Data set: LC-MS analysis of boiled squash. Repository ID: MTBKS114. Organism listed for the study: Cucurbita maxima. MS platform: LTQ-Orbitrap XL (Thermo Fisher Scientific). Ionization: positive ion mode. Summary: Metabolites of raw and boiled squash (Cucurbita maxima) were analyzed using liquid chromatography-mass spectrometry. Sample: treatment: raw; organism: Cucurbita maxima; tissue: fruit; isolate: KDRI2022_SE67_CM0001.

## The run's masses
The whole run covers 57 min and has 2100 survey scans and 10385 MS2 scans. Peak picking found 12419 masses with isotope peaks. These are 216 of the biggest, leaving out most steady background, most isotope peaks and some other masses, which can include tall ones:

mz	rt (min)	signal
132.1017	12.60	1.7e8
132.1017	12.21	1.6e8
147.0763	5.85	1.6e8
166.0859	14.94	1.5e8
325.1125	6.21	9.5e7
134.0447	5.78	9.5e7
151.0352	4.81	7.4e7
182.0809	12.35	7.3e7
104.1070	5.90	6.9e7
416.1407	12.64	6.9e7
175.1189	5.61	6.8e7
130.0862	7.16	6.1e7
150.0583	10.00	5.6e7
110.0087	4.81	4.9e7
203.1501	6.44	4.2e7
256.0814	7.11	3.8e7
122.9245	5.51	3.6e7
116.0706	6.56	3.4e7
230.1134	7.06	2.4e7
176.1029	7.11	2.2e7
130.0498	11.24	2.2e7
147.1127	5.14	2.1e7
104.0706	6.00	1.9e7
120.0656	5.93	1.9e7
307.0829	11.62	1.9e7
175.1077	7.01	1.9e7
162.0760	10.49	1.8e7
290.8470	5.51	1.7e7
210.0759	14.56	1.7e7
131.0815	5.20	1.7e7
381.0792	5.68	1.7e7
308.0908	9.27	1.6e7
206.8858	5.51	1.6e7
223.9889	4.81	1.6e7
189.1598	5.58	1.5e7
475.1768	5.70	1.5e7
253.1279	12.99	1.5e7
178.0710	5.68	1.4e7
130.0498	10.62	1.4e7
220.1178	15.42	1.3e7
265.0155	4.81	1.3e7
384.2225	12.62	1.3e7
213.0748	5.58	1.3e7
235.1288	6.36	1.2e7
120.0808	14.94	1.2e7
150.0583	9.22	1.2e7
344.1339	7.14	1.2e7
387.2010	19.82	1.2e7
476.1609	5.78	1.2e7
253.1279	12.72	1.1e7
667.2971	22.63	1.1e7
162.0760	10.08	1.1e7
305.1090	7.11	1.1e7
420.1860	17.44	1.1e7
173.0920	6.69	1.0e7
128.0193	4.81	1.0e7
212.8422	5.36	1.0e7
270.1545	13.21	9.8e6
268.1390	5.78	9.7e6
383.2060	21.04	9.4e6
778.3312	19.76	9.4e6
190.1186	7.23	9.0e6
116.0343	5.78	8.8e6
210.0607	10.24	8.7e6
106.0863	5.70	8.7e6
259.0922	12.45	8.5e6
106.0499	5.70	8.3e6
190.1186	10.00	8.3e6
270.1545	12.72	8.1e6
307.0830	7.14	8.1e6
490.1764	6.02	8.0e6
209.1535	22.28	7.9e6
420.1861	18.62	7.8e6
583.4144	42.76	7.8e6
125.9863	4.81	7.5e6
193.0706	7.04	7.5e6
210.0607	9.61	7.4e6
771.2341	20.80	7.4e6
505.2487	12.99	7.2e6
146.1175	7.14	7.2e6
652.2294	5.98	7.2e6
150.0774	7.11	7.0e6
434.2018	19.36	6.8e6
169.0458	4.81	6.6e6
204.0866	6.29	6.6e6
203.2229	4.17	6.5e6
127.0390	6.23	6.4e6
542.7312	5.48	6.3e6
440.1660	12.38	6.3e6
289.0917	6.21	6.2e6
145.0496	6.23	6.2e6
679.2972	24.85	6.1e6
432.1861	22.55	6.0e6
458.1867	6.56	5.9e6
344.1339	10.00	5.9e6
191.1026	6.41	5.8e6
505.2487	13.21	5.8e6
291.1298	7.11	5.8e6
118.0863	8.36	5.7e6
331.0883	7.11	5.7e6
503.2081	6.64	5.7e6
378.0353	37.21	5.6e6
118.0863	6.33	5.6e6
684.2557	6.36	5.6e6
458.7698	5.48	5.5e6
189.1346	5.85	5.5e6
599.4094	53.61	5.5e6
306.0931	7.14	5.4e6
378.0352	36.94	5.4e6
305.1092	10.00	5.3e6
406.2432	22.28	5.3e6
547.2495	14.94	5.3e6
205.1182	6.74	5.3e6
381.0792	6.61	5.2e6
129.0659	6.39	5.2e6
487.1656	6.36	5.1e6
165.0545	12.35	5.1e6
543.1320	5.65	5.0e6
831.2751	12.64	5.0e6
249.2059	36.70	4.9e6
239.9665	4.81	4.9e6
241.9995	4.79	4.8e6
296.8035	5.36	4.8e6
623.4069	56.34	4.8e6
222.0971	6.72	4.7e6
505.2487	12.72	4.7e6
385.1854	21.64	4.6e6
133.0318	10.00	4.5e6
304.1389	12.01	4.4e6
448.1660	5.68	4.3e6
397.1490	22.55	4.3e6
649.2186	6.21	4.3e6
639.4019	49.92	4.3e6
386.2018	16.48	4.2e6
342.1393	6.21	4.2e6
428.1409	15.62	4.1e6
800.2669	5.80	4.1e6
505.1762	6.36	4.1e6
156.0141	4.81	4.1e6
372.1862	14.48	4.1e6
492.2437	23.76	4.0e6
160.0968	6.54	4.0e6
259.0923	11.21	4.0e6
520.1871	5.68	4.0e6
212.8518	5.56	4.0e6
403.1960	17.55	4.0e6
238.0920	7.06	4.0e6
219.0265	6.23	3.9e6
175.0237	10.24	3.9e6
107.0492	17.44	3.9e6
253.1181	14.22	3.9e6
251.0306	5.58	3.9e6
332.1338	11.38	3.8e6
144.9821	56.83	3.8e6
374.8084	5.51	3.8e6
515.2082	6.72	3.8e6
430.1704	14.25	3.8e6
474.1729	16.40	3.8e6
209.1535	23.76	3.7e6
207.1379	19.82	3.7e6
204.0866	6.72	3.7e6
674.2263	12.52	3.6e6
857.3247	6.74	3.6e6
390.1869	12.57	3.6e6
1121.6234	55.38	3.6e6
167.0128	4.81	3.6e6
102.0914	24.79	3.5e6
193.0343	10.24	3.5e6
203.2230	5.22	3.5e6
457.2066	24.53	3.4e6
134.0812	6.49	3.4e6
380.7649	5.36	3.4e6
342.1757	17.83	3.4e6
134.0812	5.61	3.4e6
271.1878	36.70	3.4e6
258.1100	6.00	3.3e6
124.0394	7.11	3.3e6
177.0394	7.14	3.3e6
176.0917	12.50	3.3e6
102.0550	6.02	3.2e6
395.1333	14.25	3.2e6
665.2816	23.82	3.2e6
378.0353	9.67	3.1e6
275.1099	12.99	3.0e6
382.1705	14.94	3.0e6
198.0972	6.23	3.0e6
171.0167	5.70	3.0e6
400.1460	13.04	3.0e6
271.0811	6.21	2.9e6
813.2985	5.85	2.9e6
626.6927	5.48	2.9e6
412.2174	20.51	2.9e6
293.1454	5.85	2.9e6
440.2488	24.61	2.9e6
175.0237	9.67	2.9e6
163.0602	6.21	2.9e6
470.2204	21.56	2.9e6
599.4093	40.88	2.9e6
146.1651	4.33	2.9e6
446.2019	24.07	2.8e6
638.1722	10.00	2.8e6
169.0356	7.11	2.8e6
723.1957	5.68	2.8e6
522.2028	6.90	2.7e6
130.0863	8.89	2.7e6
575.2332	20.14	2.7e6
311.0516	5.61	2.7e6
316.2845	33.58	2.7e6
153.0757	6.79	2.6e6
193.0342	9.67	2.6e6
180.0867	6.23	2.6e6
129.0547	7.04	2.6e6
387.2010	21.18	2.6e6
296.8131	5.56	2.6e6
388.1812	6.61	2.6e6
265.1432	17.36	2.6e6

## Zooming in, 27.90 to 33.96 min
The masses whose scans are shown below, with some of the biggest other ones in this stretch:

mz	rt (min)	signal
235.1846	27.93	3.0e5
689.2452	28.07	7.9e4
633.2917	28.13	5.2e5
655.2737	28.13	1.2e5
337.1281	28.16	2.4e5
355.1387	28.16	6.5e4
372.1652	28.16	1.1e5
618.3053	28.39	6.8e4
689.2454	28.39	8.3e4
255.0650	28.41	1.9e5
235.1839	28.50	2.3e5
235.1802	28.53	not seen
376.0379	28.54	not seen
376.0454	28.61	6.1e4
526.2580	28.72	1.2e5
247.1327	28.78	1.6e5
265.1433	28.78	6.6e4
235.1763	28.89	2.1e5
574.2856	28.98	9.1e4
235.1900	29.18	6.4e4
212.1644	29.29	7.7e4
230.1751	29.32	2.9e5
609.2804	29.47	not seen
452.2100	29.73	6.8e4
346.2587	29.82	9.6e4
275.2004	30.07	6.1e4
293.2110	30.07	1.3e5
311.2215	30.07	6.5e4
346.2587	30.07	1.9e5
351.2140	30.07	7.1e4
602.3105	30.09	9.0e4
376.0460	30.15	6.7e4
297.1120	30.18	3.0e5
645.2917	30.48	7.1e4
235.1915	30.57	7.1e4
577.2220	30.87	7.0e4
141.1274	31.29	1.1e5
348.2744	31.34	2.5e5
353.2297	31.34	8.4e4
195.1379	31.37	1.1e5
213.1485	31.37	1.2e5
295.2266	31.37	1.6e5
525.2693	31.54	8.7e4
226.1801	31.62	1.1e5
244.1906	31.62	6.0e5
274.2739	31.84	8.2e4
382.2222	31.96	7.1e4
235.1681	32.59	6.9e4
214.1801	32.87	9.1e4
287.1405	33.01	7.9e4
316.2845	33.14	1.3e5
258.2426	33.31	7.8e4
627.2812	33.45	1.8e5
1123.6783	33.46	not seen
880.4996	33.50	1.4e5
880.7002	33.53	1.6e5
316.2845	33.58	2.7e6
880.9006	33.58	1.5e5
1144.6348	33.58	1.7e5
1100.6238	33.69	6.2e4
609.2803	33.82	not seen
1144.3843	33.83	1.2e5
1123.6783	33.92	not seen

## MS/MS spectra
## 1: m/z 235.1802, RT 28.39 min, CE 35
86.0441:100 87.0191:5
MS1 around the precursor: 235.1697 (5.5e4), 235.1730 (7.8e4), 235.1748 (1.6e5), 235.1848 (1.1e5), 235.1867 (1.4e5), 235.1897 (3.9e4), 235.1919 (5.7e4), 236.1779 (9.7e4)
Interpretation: Tentative composition C14H23N2O+. Much of the strong signal is not assigned to this ion.

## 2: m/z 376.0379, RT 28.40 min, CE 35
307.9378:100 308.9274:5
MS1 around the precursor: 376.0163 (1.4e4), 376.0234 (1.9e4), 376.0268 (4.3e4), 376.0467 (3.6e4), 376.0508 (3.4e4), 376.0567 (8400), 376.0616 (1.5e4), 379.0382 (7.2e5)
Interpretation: Composition C15H17Cl3N3O2+; not identified further. A better scan would help confirm this. Much of the strong signal is not assigned to this ion.

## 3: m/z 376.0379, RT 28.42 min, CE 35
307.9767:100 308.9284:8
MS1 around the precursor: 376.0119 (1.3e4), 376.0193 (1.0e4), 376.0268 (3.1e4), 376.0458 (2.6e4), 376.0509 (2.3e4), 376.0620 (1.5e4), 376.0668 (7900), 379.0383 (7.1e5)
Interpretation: [M+H]+ of C15H16Cl3N3O2; best candidate, uncertain: Prochloraz, CCCN(CCOc1c(Cl)cc(Cl)cc1Cl)C(=O)n1ccnc1. Likely class: Phenol ethers. A better scan would help confirm this.
Assigned peaks:
  307.9767 C10H9Cl3N3O2+
Candidates for C15H16Cl3N3O2 [M+H]+, with the chance of each:
  Prochloraz, CCCN(CCOc1c(Cl)cc(Cl)cc1Cl)C(=O)n1ccnc1 (0.69)
  something else (0.31)

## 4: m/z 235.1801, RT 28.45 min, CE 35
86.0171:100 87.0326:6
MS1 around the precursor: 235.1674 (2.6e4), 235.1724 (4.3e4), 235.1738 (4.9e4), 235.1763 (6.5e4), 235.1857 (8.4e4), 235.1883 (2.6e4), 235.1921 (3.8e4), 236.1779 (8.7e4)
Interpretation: Tentative composition C14H23N2O+. Much of the strong signal is not assigned to this ion.

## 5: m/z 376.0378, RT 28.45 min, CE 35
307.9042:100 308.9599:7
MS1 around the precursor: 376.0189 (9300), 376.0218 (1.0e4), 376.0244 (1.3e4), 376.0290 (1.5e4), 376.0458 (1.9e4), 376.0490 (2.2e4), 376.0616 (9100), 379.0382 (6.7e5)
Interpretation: Tentative composition C15H17Cl3N3O2+. A better scan would help confirm this. Much of the strong signal is not assigned to this ion.

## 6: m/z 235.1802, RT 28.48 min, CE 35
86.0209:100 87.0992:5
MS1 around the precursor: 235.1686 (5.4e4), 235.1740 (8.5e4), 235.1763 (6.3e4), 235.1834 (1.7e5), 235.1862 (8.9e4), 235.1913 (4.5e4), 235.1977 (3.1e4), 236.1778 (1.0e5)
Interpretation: Tentative composition C14H23N2O+. Much of the strong signal is not assigned to this ion.

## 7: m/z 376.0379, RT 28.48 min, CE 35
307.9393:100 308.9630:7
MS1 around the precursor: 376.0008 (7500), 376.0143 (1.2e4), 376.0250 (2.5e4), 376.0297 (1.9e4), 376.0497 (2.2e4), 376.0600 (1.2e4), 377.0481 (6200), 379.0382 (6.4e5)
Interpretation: Tentative composition C15H17Cl3N3O2+. A better scan would help confirm this. Much of the strong signal is not assigned to this ion.

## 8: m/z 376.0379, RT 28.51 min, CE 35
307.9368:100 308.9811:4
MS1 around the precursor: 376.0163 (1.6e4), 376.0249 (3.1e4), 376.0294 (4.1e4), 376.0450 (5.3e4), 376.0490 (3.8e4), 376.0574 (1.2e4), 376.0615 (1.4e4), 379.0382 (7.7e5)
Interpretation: Tentative composition C15H17Cl3N3O2+. A better scan would help confirm this. Much of the strong signal is not assigned to this ion.

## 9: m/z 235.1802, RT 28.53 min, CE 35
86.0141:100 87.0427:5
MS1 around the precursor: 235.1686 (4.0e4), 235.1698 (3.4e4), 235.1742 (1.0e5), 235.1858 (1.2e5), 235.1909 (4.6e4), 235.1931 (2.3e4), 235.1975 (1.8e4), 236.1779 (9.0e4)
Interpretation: Tentative composition C14H23N2O+.

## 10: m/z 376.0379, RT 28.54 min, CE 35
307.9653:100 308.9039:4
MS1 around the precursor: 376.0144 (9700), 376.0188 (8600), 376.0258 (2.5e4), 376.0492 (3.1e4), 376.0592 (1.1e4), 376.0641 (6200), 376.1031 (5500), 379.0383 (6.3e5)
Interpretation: Tentatively Prochloraz, CCCN(CCOc1c(Cl)cc(Cl)cc1Cl)C(=O)n1ccnc1 or a related isomer (C15H16Cl3N3O2, [M+H]+).
Candidates for C15H16Cl3N3O2 [M+H]+, with the chance of each:
  Prochloraz, CCCN(CCOc1c(Cl)cc(Cl)cc1Cl)C(=O)n1ccnc1 (0.47)
  something else (0.53)

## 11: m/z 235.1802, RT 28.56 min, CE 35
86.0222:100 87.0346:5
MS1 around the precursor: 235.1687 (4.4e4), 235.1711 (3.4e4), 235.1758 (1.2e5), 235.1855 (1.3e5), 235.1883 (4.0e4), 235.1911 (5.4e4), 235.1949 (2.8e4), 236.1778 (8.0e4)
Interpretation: Tentative composition C14H23N2O+. Much of the strong signal is not assigned to this ion.

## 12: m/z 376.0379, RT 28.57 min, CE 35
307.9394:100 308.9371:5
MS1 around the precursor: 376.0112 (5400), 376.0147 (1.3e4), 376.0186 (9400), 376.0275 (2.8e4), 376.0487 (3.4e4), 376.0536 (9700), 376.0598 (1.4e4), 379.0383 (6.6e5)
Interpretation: Tentative composition C15H17Cl3N3O2+. A better scan would help confirm this. Much of the strong signal is not assigned to this ion.

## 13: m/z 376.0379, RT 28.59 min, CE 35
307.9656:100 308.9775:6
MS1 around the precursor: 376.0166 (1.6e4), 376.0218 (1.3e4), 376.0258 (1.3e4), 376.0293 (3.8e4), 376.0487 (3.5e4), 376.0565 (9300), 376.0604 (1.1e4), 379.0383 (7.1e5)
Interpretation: [M+H]+ of C15H16Cl3N3O2, probably Prochloraz, CCCN(CCOc1c(Cl)cc(Cl)cc1Cl)C(=O)n1ccnc1. A better scan would help confirm this.
Assigned peaks:
  308.9775 C14H8Cl3N2+
Candidates for C15H16Cl3N3O2 [M+H]+, with the chance of each:
  Prochloraz, CCCN(CCOc1c(Cl)cc(Cl)cc1Cl)C(=O)n1ccnc1 (0.83)
  something else (0.17)

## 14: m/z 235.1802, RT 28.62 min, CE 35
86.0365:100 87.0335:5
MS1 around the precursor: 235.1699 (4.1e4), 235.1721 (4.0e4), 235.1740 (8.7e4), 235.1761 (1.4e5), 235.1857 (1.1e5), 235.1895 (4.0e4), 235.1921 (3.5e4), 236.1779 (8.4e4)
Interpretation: Tentative composition C14H23N2O+. Much of the strong signal is not assigned to this ion.

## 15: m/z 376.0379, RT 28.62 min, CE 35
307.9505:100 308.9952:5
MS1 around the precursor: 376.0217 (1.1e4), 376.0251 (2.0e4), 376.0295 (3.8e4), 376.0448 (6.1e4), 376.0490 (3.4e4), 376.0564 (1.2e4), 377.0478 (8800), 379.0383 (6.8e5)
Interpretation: Tentative composition C15H17Cl3N3O2+. A better scan would help confirm this. Much of the strong signal is not assigned to this ion.

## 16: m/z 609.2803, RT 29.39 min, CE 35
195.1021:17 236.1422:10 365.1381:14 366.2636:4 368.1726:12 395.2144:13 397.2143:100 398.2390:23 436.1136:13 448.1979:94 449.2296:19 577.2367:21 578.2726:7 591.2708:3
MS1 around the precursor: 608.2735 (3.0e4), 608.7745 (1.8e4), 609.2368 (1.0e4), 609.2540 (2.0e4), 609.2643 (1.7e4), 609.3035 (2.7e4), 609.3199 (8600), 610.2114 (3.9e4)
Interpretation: [M+H]+ of C33H40N2O9; best candidate, uncertain: Reserpine, COC(=O)C1C2CC3c4[nH]c5cc(OC)ccc5c4CCN3CC2CC(OC(=O)c2cc(OC)c(OC)c(OC)c2)C1OC. Likely class: Corynanthean-type alkaloids.
Assigned peaks:
  195.1021 C11H15O3+
  236.1422 C17H18N+
  365.1381 C22H21O5+
  368.1726 C18H26NO7+
  448.1979 C23H30NO8+
Candidates for C33H40N2O9 [M+H]+, with the chance of each:
  Reserpine, COC(=O)C1C2CC3c4[nH]c5cc(OC)ccc5c4CCN3CC2CC(OC(=O)c2cc(OC)c(OC)c(OC)c2)C1OC (0.56)
  Methoserpidine, COC(=O)C1C2CC3c4[nH]c5ccc(OC)cc5c4CCN3CC2CC(OC(=O)c2cc(OC)c(OC)c(OC)c2)C1OC (0.13)
  something else (0.31)

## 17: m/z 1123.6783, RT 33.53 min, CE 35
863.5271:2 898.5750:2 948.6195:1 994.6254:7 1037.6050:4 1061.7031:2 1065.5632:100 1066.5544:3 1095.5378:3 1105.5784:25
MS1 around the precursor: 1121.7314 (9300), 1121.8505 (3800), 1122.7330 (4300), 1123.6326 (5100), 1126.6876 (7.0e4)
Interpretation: Tentative composition C60H92N8NaO11+. A better scan would help confirm this. Much of the strong signal is not assigned to this ion.

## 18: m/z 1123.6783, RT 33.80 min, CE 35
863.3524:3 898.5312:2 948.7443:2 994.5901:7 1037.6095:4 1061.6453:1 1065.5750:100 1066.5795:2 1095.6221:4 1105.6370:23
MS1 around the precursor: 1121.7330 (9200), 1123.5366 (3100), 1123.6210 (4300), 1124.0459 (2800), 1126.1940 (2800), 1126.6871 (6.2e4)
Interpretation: Tentative composition C60H92N8NaO11+. A better scan would help confirm this. Much of the strong signal is not assigned to this ion.

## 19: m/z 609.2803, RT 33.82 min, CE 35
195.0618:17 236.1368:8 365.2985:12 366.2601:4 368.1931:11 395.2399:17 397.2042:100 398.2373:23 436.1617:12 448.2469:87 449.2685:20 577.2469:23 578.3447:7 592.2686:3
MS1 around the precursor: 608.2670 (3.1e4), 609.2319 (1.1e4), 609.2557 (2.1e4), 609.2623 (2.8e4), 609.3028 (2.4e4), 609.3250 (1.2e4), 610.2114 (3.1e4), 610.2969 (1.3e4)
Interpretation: [M+H]+ of C33H40N2O9; best candidate, uncertain: Reserpine, COC(=O)C1C2CC3c4[nH]c5cc(OC)ccc5c4CCN3CC2CC(OC(=O)c2cc(OC)c(OC)c(OC)c2)C1OC.
Assigned peaks:
  195.0618 C5H11N2O6+
  365.2985 C25H37N2+
  368.1931 C15H30NO9+
  436.1617 C21H26NO9+
  448.2469 C28H34NO4+
Candidates for C33H40N2O9 [M+H]+, with the chance of each:
  Reserpine, COC(=O)C1C2CC3c4[nH]c5cc(OC)ccc5c4CCN3CC2CC(OC(=O)c2cc(OC)c(OC)c(OC)c2)C1OC (0.56)
  Methoserpidine, COC(=O)C1C2CC3c4[nH]c5ccc(OC)cc5c4CCN3CC2CC(OC(=O)c2cc(OC)c(OC)c(OC)c2)C1OC (0.16)
  something else (0.28)

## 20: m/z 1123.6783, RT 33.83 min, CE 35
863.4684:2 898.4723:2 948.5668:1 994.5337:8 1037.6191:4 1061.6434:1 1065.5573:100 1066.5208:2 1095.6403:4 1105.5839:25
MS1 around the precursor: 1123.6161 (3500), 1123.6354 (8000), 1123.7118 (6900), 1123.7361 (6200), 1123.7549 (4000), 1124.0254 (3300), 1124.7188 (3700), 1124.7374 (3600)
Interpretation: Tentative composition C60H92N8NaO11+. A better scan would help confirm this. Much of the strong signal is not assigned to this ion.

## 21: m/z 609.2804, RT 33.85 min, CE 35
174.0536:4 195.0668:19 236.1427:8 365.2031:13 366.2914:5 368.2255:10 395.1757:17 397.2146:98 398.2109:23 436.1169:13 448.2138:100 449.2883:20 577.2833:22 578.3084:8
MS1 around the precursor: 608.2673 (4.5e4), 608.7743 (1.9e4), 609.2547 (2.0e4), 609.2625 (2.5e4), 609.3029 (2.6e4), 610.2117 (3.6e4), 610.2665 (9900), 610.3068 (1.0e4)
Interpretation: [M+H]+ of C33H40N2O9; best candidate, uncertain: Reserpine, COC(=O)C1C2CC3c4[nH]c5cc(OC)ccc5c4CCN3CC2CC(OC(=O)c2cc(OC)c(OC)c(OC)c2)C1OC.
Assigned peaks:
  195.0668 C10H11O4+
  236.1427 C17H18N+
  365.2031 C26H25N2+
  398.2109 C27H28NO2+
  448.2138 C27H30NO5+
Candidates for C33H40N2O9 [M+H]+, with the chance of each:
  Reserpine, COC(=O)C1C2CC3c4[nH]c5cc(OC)ccc5c4CCN3CC2CC(OC(=O)c2cc(OC)c(OC)c(OC)c2)C1OC (0.56)
  Methoserpidine, COC(=O)C1C2CC3c4[nH]c5ccc(OC)cc5c4CCN3CC2CC(OC(=O)c2cc(OC)c(OC)c(OC)c2)C1OC (0.17)
  something else (0.27)

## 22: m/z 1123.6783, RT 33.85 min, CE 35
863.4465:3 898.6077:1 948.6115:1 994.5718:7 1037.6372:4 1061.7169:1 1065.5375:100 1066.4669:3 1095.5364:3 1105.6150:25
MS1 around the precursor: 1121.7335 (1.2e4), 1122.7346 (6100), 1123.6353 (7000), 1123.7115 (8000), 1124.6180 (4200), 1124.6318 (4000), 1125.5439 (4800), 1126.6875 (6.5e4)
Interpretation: Tentative composition C60H92N8NaO11+. A better scan would help confirm this. Much of the strong signal is not assigned to this ion.

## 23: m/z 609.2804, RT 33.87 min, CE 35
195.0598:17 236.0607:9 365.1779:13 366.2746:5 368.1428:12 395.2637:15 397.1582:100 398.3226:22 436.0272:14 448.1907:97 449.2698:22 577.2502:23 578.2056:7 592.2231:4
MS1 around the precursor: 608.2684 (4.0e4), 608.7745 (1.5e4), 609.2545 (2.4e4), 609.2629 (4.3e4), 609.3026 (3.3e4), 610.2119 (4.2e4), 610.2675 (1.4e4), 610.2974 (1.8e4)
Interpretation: [M+H]+ of C33H40N2O9; best candidate, uncertain: Reserpine, COC(=O)C1C2CC3c4[nH]c5cc(OC)ccc5c4CCN3CC2CC(OC(=O)c2cc(OC)c(OC)c(OC)c2)C1OC.
Assigned peaks:
  195.0598 C5H11N2O6+
  397.1582 C18H25N2O8+
  448.1907 C30H26NO3+
  449.2698 C29H37O4+
  577.2502 C32H37N2O8+
Candidates for C33H40N2O9 [M+H]+, with the chance of each:
  Reserpine, COC(=O)C1C2CC3c4[nH]c5cc(OC)ccc5c4CCN3CC2CC(OC(=O)c2cc(OC)c(OC)c(OC)c2)C1OC (0.62)
  Methoserpidine, COC(=O)C1C2CC3c4[nH]c5ccc(OC)cc5c4CCN3CC2CC(OC(=O)c2cc(OC)c(OC)c(OC)c2)C1OC (0.13)
  something else (0.25)

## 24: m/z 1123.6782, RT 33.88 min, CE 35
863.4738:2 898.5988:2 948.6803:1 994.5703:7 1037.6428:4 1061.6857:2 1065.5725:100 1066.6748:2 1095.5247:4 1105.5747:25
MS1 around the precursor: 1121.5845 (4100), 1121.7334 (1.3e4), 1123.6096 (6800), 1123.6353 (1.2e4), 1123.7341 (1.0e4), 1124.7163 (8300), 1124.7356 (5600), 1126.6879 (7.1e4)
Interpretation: Tentative composition C60H92N8NaO11+. A better scan would help confirm this. Much of the strong signal is not assigned to this ion.

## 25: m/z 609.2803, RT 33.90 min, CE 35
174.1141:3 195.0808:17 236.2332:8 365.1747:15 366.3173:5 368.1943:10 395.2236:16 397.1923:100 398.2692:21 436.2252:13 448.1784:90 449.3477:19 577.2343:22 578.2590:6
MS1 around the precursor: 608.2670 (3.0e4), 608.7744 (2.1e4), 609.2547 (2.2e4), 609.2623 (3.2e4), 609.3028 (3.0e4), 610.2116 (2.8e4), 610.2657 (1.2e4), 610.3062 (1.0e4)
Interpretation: [M+H]+ of C33H40N2O9; best candidate, uncertain: Reserpine, COC(=O)C1C2CC3c4[nH]c5cc(OC)ccc5c4CCN3CC2CC(OC(=O)c2cc(OC)c(OC)c(OC)c2)C1OC. A better scan would help confirm this.
Assigned peaks:
  195.0808 C14H11O+
  365.1747 C23H25O4+
  398.2692 C25H36NO3+
  436.2252 C30H30NO2+
  448.1784 C26H26NO6+
Candidates for C33H40N2O9 [M+H]+, with the chance of each:
  Reserpine, COC(=O)C1C2CC3c4[nH]c5cc(OC)ccc5c4CCN3CC2CC(OC(=O)c2cc(OC)c(OC)c(OC)c2)C1OC (0.51)
  Methoserpidine, COC(=O)C1C2CC3c4[nH]c5ccc(OC)cc5c4CCN3CC2CC(OC(=O)c2cc(OC)c(OC)c(OC)c2)C1OC (0.18)
  COC(=O)C1=C(OC)C(OC(=O)c2cc(OC)c(OC)c(OC)c2)CC2CN3CCC4c5ccc(OC)cc5NC4C3CC12 (0.03)
  something else (0.28)

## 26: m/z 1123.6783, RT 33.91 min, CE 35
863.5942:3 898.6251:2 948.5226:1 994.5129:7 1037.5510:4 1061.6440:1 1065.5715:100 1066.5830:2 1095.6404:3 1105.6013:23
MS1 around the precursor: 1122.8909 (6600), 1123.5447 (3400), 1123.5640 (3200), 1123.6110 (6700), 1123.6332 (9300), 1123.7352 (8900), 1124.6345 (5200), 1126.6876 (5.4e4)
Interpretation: Tentative composition C60H92N8NaO11+. A better scan would help confirm this. Much of the strong signal is not assigned to this ion.

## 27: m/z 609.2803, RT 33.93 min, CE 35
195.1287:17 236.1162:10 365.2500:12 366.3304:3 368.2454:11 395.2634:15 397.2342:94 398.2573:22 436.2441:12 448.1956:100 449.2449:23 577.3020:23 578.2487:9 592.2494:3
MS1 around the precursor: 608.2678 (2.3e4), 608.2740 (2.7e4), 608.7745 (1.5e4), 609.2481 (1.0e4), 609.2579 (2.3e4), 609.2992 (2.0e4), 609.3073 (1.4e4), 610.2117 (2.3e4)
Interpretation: [M+H]+ of C33H40N2O9; best candidate, uncertain: Reserpine, COC(=O)C1C2CC3c4[nH]c5cc(OC)ccc5c4CCN3CC2CC(OC(=O)c2cc(OC)c(OC)c(OC)c2)C1OC. A better scan would help confirm this.
Assigned peaks:
  448.1956 C23H30NO8+
Candidates for C33H40N2O9 [M+H]+, with the chance of each:
  Reserpine, COC(=O)C1C2CC3c4[nH]c5cc(OC)ccc5c4CCN3CC2CC(OC(=O)c2cc(OC)c(OC)c(OC)c2)C1OC (0.51)
  Methoserpidine, COC(=O)C1C2CC3c4[nH]c5ccc(OC)cc5c4CCN3CC2CC(OC(=O)c2cc(OC)c(OC)c(OC)c2)C1OC (0.18)
  COC(=O)C1=C(OC)C(OC(=O)c2cc(OC)c(OC)c(OC)c2)CC2CN3CCC4c5ccc(OC)cc5NC4C3CC12 (0.03)
  something else (0.28)

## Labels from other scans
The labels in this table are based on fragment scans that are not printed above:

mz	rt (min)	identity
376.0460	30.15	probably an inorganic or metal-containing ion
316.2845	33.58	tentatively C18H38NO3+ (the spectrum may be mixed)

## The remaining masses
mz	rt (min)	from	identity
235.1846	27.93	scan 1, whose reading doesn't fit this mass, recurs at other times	unknown (perhaps background, or a peak's tail)
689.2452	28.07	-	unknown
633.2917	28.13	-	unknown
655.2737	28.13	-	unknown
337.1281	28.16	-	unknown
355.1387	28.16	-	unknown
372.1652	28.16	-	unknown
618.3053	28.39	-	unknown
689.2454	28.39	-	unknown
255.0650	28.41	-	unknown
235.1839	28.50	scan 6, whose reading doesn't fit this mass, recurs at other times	unknown (perhaps background, or a peak's tail)
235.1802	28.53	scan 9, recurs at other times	tentatively C14H23N2O+ (not in the survey scan, so doubtful) (perhaps background, or a peak's tail)
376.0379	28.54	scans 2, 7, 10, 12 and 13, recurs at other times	likely Prochloraz, C15H16Cl3N3O2 [M+H]+ (not in the survey scan, so doubtful) (perhaps background, or a peak's tail)
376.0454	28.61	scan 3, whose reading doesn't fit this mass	unknown
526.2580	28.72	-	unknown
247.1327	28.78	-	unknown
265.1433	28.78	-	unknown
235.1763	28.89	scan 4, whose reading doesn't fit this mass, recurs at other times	unknown (perhaps background, or a peak's tail)
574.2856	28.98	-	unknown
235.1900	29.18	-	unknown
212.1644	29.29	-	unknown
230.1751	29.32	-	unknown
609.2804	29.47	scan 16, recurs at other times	tentatively Reserpine, C33H40N2O9 [M+H]+, often an added standard (not in the survey scan, so doubtful) (perhaps background, or a peak's tail)
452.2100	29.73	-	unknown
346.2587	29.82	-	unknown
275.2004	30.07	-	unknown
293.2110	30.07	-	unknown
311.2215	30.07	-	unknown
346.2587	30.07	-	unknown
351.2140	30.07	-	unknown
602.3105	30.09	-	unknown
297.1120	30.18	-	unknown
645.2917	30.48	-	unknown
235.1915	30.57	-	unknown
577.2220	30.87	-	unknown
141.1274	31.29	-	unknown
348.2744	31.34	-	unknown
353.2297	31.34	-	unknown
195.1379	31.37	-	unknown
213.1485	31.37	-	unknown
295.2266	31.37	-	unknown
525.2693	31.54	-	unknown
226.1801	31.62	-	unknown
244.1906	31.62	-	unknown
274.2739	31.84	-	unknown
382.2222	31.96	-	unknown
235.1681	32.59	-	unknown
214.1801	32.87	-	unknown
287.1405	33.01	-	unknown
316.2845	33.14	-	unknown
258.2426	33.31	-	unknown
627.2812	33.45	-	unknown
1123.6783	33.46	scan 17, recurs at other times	tentatively C60H92N8NaO11+ (the spectrum may be mixed) (not in the survey scan, so doubtful) (perhaps background, or a peak's tail)
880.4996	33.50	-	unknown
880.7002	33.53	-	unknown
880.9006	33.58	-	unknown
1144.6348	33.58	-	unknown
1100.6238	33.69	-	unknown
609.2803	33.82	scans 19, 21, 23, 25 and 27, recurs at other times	tentatively Reserpine, C33H40N2O9 [M+H]+, often an added standard (not in the survey scan, so doubtful) (perhaps background, or a peak's tail)
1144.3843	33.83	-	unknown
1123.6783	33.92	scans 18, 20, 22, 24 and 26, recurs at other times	tentatively C60H92N8NaO11+ (the spectrum may be mixed) (not in the survey scan, so doubtful) (perhaps background, or a peak's tail)